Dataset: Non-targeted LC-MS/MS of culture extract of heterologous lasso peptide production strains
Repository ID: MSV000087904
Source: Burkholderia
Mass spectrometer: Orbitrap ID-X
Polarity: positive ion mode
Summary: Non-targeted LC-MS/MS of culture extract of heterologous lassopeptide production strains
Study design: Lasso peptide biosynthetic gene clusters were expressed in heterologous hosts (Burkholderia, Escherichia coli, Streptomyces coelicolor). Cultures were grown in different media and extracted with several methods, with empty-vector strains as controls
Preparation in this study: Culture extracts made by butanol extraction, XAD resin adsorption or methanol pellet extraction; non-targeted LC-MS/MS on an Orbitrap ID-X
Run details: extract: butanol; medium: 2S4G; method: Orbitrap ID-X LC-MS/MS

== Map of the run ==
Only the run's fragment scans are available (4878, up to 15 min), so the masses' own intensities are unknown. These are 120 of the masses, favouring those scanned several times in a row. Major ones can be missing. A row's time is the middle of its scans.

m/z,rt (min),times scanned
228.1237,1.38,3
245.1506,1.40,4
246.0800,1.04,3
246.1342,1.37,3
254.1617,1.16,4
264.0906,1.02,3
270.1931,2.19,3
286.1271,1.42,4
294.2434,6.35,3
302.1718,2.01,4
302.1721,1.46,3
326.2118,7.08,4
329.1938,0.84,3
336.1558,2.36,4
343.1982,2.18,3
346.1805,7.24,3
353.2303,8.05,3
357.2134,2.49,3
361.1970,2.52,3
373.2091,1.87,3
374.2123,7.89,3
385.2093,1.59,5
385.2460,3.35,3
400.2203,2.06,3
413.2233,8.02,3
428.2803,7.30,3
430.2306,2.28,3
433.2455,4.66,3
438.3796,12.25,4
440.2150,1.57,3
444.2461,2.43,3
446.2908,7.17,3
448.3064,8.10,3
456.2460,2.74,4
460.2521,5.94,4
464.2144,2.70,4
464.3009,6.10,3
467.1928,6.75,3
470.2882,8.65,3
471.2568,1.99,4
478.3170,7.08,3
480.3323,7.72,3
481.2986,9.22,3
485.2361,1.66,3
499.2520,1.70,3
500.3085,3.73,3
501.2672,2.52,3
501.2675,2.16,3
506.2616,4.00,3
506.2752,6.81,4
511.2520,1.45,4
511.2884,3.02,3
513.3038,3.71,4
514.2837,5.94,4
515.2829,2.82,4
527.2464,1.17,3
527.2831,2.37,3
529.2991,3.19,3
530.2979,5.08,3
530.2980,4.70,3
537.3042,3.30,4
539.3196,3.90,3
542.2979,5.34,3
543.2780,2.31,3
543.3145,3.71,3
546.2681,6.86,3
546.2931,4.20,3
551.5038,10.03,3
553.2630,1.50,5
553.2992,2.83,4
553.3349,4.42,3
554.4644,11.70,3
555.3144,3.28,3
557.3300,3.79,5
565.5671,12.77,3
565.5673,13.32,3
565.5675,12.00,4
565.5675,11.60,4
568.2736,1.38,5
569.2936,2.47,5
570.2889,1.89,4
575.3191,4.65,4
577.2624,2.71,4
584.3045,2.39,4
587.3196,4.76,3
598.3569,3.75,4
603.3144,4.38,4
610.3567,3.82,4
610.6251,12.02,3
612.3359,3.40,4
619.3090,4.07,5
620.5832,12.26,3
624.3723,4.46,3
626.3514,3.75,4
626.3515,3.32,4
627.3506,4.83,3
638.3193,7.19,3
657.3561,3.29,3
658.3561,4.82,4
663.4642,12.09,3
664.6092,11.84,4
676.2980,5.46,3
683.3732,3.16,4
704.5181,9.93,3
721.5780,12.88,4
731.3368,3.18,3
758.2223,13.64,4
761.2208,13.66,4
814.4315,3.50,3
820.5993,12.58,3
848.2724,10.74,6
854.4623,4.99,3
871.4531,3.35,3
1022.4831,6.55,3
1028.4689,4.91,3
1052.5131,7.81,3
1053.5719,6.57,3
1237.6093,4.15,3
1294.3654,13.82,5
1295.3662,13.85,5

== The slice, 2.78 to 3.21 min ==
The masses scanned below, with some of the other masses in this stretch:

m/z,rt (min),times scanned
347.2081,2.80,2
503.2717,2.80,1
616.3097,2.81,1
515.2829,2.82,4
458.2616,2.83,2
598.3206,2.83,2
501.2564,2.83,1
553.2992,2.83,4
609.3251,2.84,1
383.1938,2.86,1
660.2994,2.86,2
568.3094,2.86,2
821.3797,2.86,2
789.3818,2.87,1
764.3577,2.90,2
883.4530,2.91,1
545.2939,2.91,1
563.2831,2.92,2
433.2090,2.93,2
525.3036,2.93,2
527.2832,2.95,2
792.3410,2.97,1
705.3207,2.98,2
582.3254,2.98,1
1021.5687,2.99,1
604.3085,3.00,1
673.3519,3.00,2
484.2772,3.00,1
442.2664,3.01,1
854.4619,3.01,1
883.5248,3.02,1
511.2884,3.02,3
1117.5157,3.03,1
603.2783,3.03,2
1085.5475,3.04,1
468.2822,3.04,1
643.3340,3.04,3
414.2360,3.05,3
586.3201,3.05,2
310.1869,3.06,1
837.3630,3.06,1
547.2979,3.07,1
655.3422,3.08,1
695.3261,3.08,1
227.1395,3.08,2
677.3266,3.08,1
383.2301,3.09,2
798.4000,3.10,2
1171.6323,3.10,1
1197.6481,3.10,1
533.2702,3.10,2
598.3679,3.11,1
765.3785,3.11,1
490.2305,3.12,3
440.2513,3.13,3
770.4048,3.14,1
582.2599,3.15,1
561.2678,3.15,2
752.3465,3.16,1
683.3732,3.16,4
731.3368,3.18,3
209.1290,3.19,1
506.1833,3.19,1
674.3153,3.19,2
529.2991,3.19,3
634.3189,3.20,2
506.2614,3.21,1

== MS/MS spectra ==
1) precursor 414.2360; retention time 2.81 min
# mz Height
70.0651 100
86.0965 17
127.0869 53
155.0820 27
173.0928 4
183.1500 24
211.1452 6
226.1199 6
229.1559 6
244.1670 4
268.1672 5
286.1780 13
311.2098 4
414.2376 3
C18H32N5O6+; most likely C18H31N5O6 as [M+H]+. No structure assigned. Class: Polypeptides.
Assigned peaks:
  414.2376 C18H32N5O6+ precursor
  211.1452 C11H19N2O2+
  183.1500 C10H19N2O+
  173.0928 C7H13N2O3+
  155.0820 C7H11N2O2+
  127.0869 C6H11N2O+
  86.0965 C5H12N+
  70.0651 C4H8N+

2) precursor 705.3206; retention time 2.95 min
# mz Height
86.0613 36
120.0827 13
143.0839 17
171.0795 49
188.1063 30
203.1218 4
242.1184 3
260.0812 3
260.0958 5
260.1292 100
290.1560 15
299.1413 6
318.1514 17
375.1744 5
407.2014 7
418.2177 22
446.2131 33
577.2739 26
C31H45N8O11+; most likely C31H44N8O11 as [M+H]+. No structure assigned. A better scan would help confirm this.
Assigned peaks:
  260.1292 C15H18NO3+
  188.1063 C12H14NO+
  171.0795 C10H9N3+•

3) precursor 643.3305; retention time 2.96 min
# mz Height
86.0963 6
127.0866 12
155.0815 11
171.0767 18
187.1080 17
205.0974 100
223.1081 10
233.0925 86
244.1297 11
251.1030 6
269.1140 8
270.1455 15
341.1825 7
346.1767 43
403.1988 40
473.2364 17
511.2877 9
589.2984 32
Precursor loses 3 H2O to 589.2984. By mass alone: 171.0767 C7H11N2O3+, 155.0815 C7H11N2O2+, 127.0866 C6H11N2O+, 86.0963 C5H12N+.

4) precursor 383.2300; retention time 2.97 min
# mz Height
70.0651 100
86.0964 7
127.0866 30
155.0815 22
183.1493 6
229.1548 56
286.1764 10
C18H31N4O5+; most likely C18H30N4O5 as [M+H]+. No structure assigned. Class: Polypeptides.
Candidates for C18H30N4O5 [M+H]+, with the chance of each:
  CC(C)CC(NC(=O)C1CCCN1C(=O)C1CCCN1C(=O)CN)C(=O)O (in silico) 0.10
  CCC(C)C(NC(=O)C1CCCN1C(=O)C1CCCN1C(=O)CN)C(=O)O (in silico) 0.06
  not listed 0.84
Assigned peaks:
  286.1764 C13H24N3O4+ loss of C5H7NO
  229.1548 C11H21N2O3+ loss of C7H10N2O2
  183.1493 C10H19N2O+
  155.0815 C7H11N2O2+
  127.0866 C6H11N2O+
  86.0964 C5H12N+
  70.0651 C4H8N+

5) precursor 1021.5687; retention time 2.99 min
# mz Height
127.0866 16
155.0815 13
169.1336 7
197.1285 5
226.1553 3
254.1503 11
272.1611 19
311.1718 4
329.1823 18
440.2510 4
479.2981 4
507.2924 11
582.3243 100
C46H77N12O14+; most likely C23H38N6O7 as [2M+H]+. No structure assigned. Class: Polypeptides. This ion alone may not settle the call.
Assigned peaks:
  254.1503 C12H20N3O3+
  197.1285 C10H17N2O2+
  169.1336 C9H17N2O+
  155.0815 C7H11N2O2+
  127.0866 C6H11N2O+

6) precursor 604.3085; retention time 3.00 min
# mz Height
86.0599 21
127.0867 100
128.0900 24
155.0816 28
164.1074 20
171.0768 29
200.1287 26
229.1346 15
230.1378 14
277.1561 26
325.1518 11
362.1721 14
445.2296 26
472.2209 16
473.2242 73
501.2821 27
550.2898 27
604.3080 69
By mass alone: 171.0768 C7H11N2O3+, 164.1074 C10H14NO+, 155.0816 C7H11N2O2+, 127.0867 C6H11N2O+, 86.0599 C4H8NO+.

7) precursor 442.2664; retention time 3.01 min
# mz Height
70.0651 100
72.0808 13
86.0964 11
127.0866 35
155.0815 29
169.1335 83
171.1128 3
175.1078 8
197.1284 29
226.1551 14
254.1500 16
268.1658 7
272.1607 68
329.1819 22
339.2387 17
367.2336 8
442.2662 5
Tentatively CCC(C)C(N)C(=O)N1CCCC1C(=O)NCC(=O)NC(C(=O)NCC(=O)O)C(C)C or a related isomer (C20H35N5O6, [M+H]+).
Assigned peaks:
  442.2662 C20H36N5O6+ precursor
  367.2336 C18H31N4O4+ loss of C2H5NO2
  339.2387 C17H31N4O3+ loss of C3H5NO3
  329.1819 C14H25N4O5+ loss of C6H11NO
  272.1607 C12H22N3O4+ loss of C8H14N2O2
  268.1658 C13H22N3O3+ loss of C7H14N2O3
  254.1500 C12H20N3O3+ loss of C8H16N2O3
  226.1551 C11H20N3O2+
  197.1284 C10H17N2O2+
  175.1078 C7H15N2O3+
  169.1335 C9H17N2O+
  155.0815 C7H11N2O2+
  127.0866 C6H11N2O+
  86.0964 C5H12N+
  72.0808 C4H10N+
  70.0651 C4H8N+

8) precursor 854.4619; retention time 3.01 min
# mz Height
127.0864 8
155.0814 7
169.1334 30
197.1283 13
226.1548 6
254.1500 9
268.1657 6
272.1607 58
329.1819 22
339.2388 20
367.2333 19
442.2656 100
By mass alone: 169.1334 C9H17N2O+, 155.0814 C7H11N2O2+, 127.0864 C6H11N2O+.

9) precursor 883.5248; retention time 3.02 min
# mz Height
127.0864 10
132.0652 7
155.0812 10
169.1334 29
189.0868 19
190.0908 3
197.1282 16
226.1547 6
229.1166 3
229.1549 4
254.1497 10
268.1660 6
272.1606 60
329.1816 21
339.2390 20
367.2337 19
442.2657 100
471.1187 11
Elutes with scan 7, and the two masses fit one molecule, C20H35N5O6, as [M+H]+ there and [2M+H]+ here. The ion is then C40H71N10O12+.
Assigned peaks:
  272.1606 C12H22N3O4+
  268.1660 C13H22N3O3+
  254.1497 C12H20N3O3+
  226.1547 C11H20N3O2+
  197.1282 C10H17N2O2+
  189.0868 C7H13N2O4+
  169.1334 C9H17N2O+
  155.0812 C7H11N2O2+
  132.0652 C5H10NO3+
  127.0864 C6H11N2O+

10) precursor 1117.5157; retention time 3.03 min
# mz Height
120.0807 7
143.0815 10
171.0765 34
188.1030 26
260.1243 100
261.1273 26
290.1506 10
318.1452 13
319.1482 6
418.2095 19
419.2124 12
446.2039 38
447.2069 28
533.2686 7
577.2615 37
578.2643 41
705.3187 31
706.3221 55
By mass alone: 171.0765 C7H11N2O3+, 143.0815 C6H11N2O2+, 120.0807 C8H10N+.

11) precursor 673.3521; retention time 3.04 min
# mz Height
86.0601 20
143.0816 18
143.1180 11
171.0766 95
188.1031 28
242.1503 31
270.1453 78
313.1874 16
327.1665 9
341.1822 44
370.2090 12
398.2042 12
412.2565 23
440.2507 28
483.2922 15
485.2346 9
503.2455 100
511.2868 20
C28H49N8O11+; most likely C28H48N8O11 as [M+H]+. No structure assigned.
Assigned peaks:
  503.2455 C20H35N6O9+ loss of C8H14N2O2
  485.2346 C20H33N6O8+ loss of C8H16N2O3
  412.2565 C19H34N5O5+
  398.2042 C17H28N5O6+
  370.2090 C16H28N5O5+
  242.1503 C11H20N3O3+
  188.1031 C7H14N3O3+
  171.0766 C7H11N2O3+
  143.1180 C7H15N2O+
  143.0816 C6H11N2O2+
  86.0601 C4H8NO+

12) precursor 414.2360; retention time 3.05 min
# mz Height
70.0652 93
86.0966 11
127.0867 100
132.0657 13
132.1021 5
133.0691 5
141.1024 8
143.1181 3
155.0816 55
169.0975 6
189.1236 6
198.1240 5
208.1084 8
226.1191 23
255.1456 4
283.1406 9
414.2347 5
C18H32N5O6+; most likely C18H31N5O6 as [M+H]+. No structure assigned. Class: Polypeptides.
Assigned peaks:
  414.2347 C18H32N5O6+ precursor
  283.1406 C12H19N4O4+ loss of C6H13NO2
  226.1191 C10H16N3O3+ loss of C8H16N2O3
  208.1084 C10H14N3O2+
  198.1240 C9H16N3O2+
  189.1236 C8H17N2O3+
  169.0975 C8H13N2O2+
  155.0816 C7H11N2O2+
  141.1024 C7H13N2O+
  132.1021 C6H14NO2+
  132.0657 C5H10NO3+
  127.0867 C6H11N2O+
  86.0966 C5H12N+
  70.0652 C4H8N+

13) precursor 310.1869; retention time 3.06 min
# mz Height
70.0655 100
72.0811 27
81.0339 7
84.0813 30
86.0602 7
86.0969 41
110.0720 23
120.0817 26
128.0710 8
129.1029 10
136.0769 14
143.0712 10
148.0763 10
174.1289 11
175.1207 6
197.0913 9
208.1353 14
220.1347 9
Tentative composition C13H28NO7+.
Assigned peaks:
  148.0763 C9H10NO+
  143.0712 C7H11O3+
  128.0710 C6H10NO2+
  120.0817 C8H10N+
  86.0969 C5H12N+
  86.0602 C4H8NO+
  84.0813 C5H10N+
  81.0339 C5H5O+
  72.0811 C4H10N+
  70.0655 C4H8N+

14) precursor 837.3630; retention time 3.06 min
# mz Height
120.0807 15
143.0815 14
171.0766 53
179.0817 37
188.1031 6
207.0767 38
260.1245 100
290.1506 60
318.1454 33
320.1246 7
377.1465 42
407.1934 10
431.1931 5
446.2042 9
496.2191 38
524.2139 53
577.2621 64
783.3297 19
Precursor loses 3 H2O to 783.3297. By mass alone: 171.0766 C7H11N2O3+, 143.0815 C6H11N2O2+, 120.0807 C8H10N+.

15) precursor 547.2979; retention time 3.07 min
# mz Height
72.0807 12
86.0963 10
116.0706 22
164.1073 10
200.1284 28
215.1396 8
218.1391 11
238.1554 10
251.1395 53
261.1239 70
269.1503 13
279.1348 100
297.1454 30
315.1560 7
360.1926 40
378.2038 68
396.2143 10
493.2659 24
Precursor loses 3 H2O to 493.2659. By mass alone: 164.1073 C10H14NO+, 116.0706 C5H10NO2+, 86.0963 C5H12N+, 72.0807 C4H10N+. Ranked ion formulas (unconfirmed): C24H43N4O10+, score 0.09.

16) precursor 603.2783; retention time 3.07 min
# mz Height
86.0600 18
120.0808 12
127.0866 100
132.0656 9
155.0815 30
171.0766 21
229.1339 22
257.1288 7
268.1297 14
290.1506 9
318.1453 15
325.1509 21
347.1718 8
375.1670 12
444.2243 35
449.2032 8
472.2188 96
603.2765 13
C28H39N6O9+; most likely C28H38N6O9 as [M+H]+. No structure assigned.
Candidates for C28H38N6O9 [M+H]+, with the chance of each:
  NCC(=O)N1CCCC1C(=O)N1CC(O)CC1C(=O)NCC(=O)NC(Cc1ccccc1)C(=O)N1CC(O)CC1C(=O)O (in silico) 0.17
  NCC(=O)N1CCCC1C(=O)NC(Cc1ccc(O)cc1)C(=O)NCC(=O)N1CCCC1C(=O)N1CC(O)CC1C(=O)O 0.03
  not listed 0.80
Assigned peaks:
  603.2765 C28H39N6O9+ precursor
  472.2188 C23H30N5O6+ loss of C5H9NO3
  449.2032 C21H29N4O7+ loss of C7H10N2O2
  375.1670 C18H23N4O5+
  347.1718 C17H23N4O4+
  325.1509 C14H21N4O5+
  318.1453 C16H20N3O4+
  290.1506 C15H20N3O3+
  268.1297 C12H18N3O4+
  257.1288 C15H17N2O2+
  229.1339 C14H17N2O+
  171.0766 C7H11N2O3+
  155.0815 C7H11N2O2+
  132.0656 C5H10NO3+
  127.0866 C6H11N2O+
  120.0808 C8H10N+
  86.0600 C4H8NO+

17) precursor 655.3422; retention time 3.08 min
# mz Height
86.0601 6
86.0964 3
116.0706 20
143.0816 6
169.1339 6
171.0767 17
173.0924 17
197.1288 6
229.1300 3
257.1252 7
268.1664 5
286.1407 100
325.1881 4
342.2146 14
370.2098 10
C28H47N8O10+; most likely C28H46N8O10 as [M+H]+. No structure assigned.
Assigned peaks:
  370.2098 C16H28N5O5+
  342.2146 C15H28N5O4+
  268.1664 C13H22N3O3+
  197.1288 C10H17N2O2+
  173.0924 C7H13N2O3+
  171.0767 C7H11N2O3+
  169.1339 C9H17N2O+
  143.0816 C6H11N2O2+
  116.0706 C5H10NO2+
  86.0601 C4H8NO+

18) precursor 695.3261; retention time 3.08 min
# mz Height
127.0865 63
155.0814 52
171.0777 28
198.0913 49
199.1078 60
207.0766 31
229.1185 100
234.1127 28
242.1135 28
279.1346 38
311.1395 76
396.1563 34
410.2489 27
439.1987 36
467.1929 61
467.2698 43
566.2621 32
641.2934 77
Precursor loses 3 H2O to 641.2934. By mass alone: 155.0814 C7H11N2O2+, 127.0865 C6H11N2O+.

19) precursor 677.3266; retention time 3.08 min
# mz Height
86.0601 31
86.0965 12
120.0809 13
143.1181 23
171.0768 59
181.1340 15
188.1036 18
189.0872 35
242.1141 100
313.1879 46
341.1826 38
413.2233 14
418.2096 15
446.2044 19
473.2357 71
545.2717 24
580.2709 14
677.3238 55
Appears at about the same time as scan 17, and together they fit one molecule, C28H46N8O10, as [M+H]+ there and [M+Na]+ here. That would make the ion C28H46N8NaO10+.
Assigned peaks:
  677.3238 C28H46N8NaO10+ precursor
  446.2044 C21H28N5O6+
  189.0872 C7H13N2O4+
  188.1036 C7H14N3O3+
  181.1340 C10H17N2O+
  171.0768 C7H11N2O3+
  143.1181 C7H15N2O+
  120.0809 C8H10N+
  86.0965 C5H12N+
  86.0601 C4H8NO+

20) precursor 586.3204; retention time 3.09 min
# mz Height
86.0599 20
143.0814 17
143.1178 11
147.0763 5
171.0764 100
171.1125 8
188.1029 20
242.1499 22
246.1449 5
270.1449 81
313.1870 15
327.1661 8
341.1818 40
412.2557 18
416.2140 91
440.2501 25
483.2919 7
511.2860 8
C25H44N7O9+; most likely C25H43N7O9 as [M+H]+. No structure assigned.
Assigned peaks:
  511.2860 C23H39N6O7+ loss of C2H5NO2
  483.2919 C22H39N6O6+ loss of C3H5NO3
  440.2501 C20H34N5O6+ loss of C5H10N2O3
  416.2140 C17H30N5O7+ loss of C8H14N2O2
  270.1449 C12H20N3O4+
  246.1449 C10H20N3O4+
  242.1499 C11H20N3O3+
  188.1029 C7H14N3O3+
  171.1125 C8H15N2O2+
  171.0764 C7H11N2O3+
  147.0763 C5H11N2O3+
  143.1178 C7H15N2O+
  143.0814 C6H11N2O2+
  86.0599 C4H8NO+

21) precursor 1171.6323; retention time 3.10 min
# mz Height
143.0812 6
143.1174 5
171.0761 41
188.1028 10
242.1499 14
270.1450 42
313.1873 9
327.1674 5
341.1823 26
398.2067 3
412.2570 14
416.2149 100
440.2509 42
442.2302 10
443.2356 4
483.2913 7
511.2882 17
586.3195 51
Comes out with scan 20, and the two masses fit one molecule, C25H43N7O9, as [M+H]+ there and [2M+H]+ here. The ion is then C50H87N14O18+.
Assigned peaks:
  270.1450 C12H20N3O4+
  242.1499 C11H20N3O3+
  188.1028 C7H14N3O3+
  171.0761 C7H11N2O3+
  143.1174 C7H15N2O+
  143.0812 C6H11N2O2+

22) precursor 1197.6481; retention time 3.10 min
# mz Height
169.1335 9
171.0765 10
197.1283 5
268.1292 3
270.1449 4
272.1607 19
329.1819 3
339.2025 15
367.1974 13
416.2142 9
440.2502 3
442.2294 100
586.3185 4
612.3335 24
By mass alone: 171.0765 C7H11N2O3+, 169.1335 C9H17N2O+.

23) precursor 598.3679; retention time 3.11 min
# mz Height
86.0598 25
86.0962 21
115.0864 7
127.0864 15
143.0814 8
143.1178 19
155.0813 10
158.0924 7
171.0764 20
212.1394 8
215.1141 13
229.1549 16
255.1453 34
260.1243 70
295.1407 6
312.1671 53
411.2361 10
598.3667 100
By mass alone: 171.0764 C7H11N2O3+, 158.0924 C6H12N3O2+, 155.0813 C7H11N2O2+, 143.1178 C7H15N2O+, 143.0814 C6H11N2O2+, 127.0864 C6H11N2O+, 115.0864 C5H11N2O+, 86.0962 C5H12N+, 86.0598 C4H8NO+. Possible markers: 86.0962 (leucine or isoleucine immonium). Ranked ion formulas (unconfirmed): C26H48N9O7+, score 0.21.

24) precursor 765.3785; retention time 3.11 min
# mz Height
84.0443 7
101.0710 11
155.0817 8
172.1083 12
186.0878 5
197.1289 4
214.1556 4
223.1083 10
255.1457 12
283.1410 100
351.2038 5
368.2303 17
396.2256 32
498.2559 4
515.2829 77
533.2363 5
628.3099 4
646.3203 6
By mass alone: 172.1083 C7H14N3O2+, 155.0817 C7H11N2O2+, 101.0710 C4H9N2O+, 84.0443 C4H6NO+.

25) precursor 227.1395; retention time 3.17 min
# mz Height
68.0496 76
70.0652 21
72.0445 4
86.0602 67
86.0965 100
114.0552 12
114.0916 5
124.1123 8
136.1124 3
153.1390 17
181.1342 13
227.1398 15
[M+H]+ of C11H18N2O3. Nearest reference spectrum cyclo(L-Leu-L-4-Hyp), CC(C)CC1NC(=O)C2CC(O)CN2C1=O; the fit is partial, so an isomer is as likely. Class: Organic acids and derivatives > Carboxylic acids and derivatives.
Assigned peaks:
  227.1398 C11H19N2O3+ precursor
  181.1342 C10H17N2O+ loss of CH2O2
  153.1390 C9H17N2+ loss of C2H2O3
  136.1124 C9H14N+ loss of C2H5NO3
  114.0916 C6H12NO+ loss of C5H7NO2
  114.0552 C5H8NO2+ loss of C6H11NO
  86.0965 C5H12N+ loss of C6H7NO3
  86.0602 C4H8NO+ loss of C7H11NO2
  68.0496 C4H6N+ loss of C7H13NO3

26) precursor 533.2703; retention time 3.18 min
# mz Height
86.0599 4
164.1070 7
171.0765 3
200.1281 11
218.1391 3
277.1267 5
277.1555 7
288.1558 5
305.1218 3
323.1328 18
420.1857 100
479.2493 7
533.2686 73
C23H38N6NaO7+; most likely C23H38N6O7 as [M+Na]+. No structure assigned. Class: Polypeptides.
Assigned peaks:
  533.2686 C23H38N6NaO7+ precursor
  420.1857 C17H27N5NaO6+ loss of C6H11NO
  323.1328 C12H20N4NaO5+
  288.1558 C12H22N3O5+
  200.1281 C10H18NO3+
  164.1070 C10H14NO+

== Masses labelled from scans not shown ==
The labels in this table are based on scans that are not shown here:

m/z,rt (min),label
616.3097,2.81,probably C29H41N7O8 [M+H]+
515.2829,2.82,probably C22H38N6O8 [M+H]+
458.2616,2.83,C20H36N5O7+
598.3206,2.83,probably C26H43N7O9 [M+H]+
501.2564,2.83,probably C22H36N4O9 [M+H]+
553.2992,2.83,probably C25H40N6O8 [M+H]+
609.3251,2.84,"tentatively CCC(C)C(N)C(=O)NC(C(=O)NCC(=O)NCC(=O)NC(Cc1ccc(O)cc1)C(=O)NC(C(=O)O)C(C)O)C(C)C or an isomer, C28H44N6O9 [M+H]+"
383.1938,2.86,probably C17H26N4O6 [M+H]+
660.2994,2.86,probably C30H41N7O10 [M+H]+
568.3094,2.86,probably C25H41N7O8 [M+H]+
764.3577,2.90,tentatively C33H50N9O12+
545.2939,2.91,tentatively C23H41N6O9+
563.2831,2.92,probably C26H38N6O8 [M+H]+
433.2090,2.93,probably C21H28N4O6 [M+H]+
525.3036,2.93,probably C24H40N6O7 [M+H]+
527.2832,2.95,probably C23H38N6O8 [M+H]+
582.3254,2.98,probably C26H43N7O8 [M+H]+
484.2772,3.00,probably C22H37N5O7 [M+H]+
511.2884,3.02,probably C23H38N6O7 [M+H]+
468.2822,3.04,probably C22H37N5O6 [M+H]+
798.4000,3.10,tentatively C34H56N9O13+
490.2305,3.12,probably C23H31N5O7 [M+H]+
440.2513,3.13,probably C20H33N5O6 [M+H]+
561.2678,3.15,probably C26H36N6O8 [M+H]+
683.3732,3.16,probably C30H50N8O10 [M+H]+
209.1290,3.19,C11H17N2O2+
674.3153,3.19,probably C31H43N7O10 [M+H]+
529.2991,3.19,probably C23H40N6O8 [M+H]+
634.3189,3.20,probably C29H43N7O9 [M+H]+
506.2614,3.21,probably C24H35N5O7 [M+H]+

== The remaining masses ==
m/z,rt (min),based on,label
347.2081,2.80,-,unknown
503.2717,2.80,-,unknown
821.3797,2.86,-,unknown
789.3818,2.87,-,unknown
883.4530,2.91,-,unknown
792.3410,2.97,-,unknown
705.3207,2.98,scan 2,probably C31H44N8O11 [M+H]+
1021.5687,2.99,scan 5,probably C23H38N6O7 [2M+H]+
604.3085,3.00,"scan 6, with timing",probably [M+Na]+ of the molecule that gives 582.3254 (C26H43N7O8)
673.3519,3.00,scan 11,probably C28H48N8O11 [M+H]+
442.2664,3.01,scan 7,"tentatively CCC(C)C(N)C(=O)N1CCCC1C(=O)NCC(=O)NC(C(=O)NCC(=O)O)C(C)C or an isomer, C20H35N5O6 [M+H]+"
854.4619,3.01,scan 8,unknown
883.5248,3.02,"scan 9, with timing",probably [2M+H]+ of the molecule that gives 442.2664 (C20H35N5O6)
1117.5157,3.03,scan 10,unknown
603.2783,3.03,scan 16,probably C28H38N6O9 [M+H]+
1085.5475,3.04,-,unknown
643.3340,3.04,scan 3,unknown
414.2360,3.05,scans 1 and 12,probably C18H31N5O6 [M+H]+
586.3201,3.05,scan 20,probably C25H43N7O9 [M+H]+
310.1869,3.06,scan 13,tentatively C13H28NO7+
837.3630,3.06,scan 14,unknown
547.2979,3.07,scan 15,unknown
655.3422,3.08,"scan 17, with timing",probably [M+H]+ of the molecule that gives 677.3266 (C28H46N8O10)
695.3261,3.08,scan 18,unknown
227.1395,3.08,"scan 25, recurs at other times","tentatively cyclo(L-Leu-L-4-Hyp) or an isomer, C11H18N2O3 [M+H]+ (perhaps background, or a peak's tail)"
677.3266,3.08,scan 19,probably C28H46N8O10 [M+Na]+
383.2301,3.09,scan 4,probably C18H30N4O5 [M+H]+
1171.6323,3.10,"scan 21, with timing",probably [2M+H]+ of the molecule that gives 586.3201 (C25H43N7O9)
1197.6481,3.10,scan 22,unknown
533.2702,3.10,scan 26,probably C23H38N6O7 [M+Na]+
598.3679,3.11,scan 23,unknown
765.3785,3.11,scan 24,unknown
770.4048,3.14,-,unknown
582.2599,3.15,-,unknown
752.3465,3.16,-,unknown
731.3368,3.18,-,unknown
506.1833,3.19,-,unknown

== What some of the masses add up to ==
- At 2.98 min, 2 masses probably come from one molecule, C26H43N7O8: 582.3254 [M+H]+ and 604.3085 [M+Na]+.
- At 3.01 min, 2 masses probably come from one molecule, tentatively CCC(C)C(N)C(=O)N1CCCC1C(=O)NCC(=O)NC(C(=O)NCC(=O)O)C(C)C or an isomer (C20H35N5O6): 442.2664 [M+H]+ and 883.5248 [2M+H]+.
- At 3.05 min, 2 masses probably come from one molecule, C25H43N7O9: 586.3201 [M+H]+ and 1171.6323 [2M+H]+.
- At 3.08 min, 2 masses probably come from one molecule, C28H46N8O10: 677.3266 [M+Na]+ and 655.3422 [M+H]+.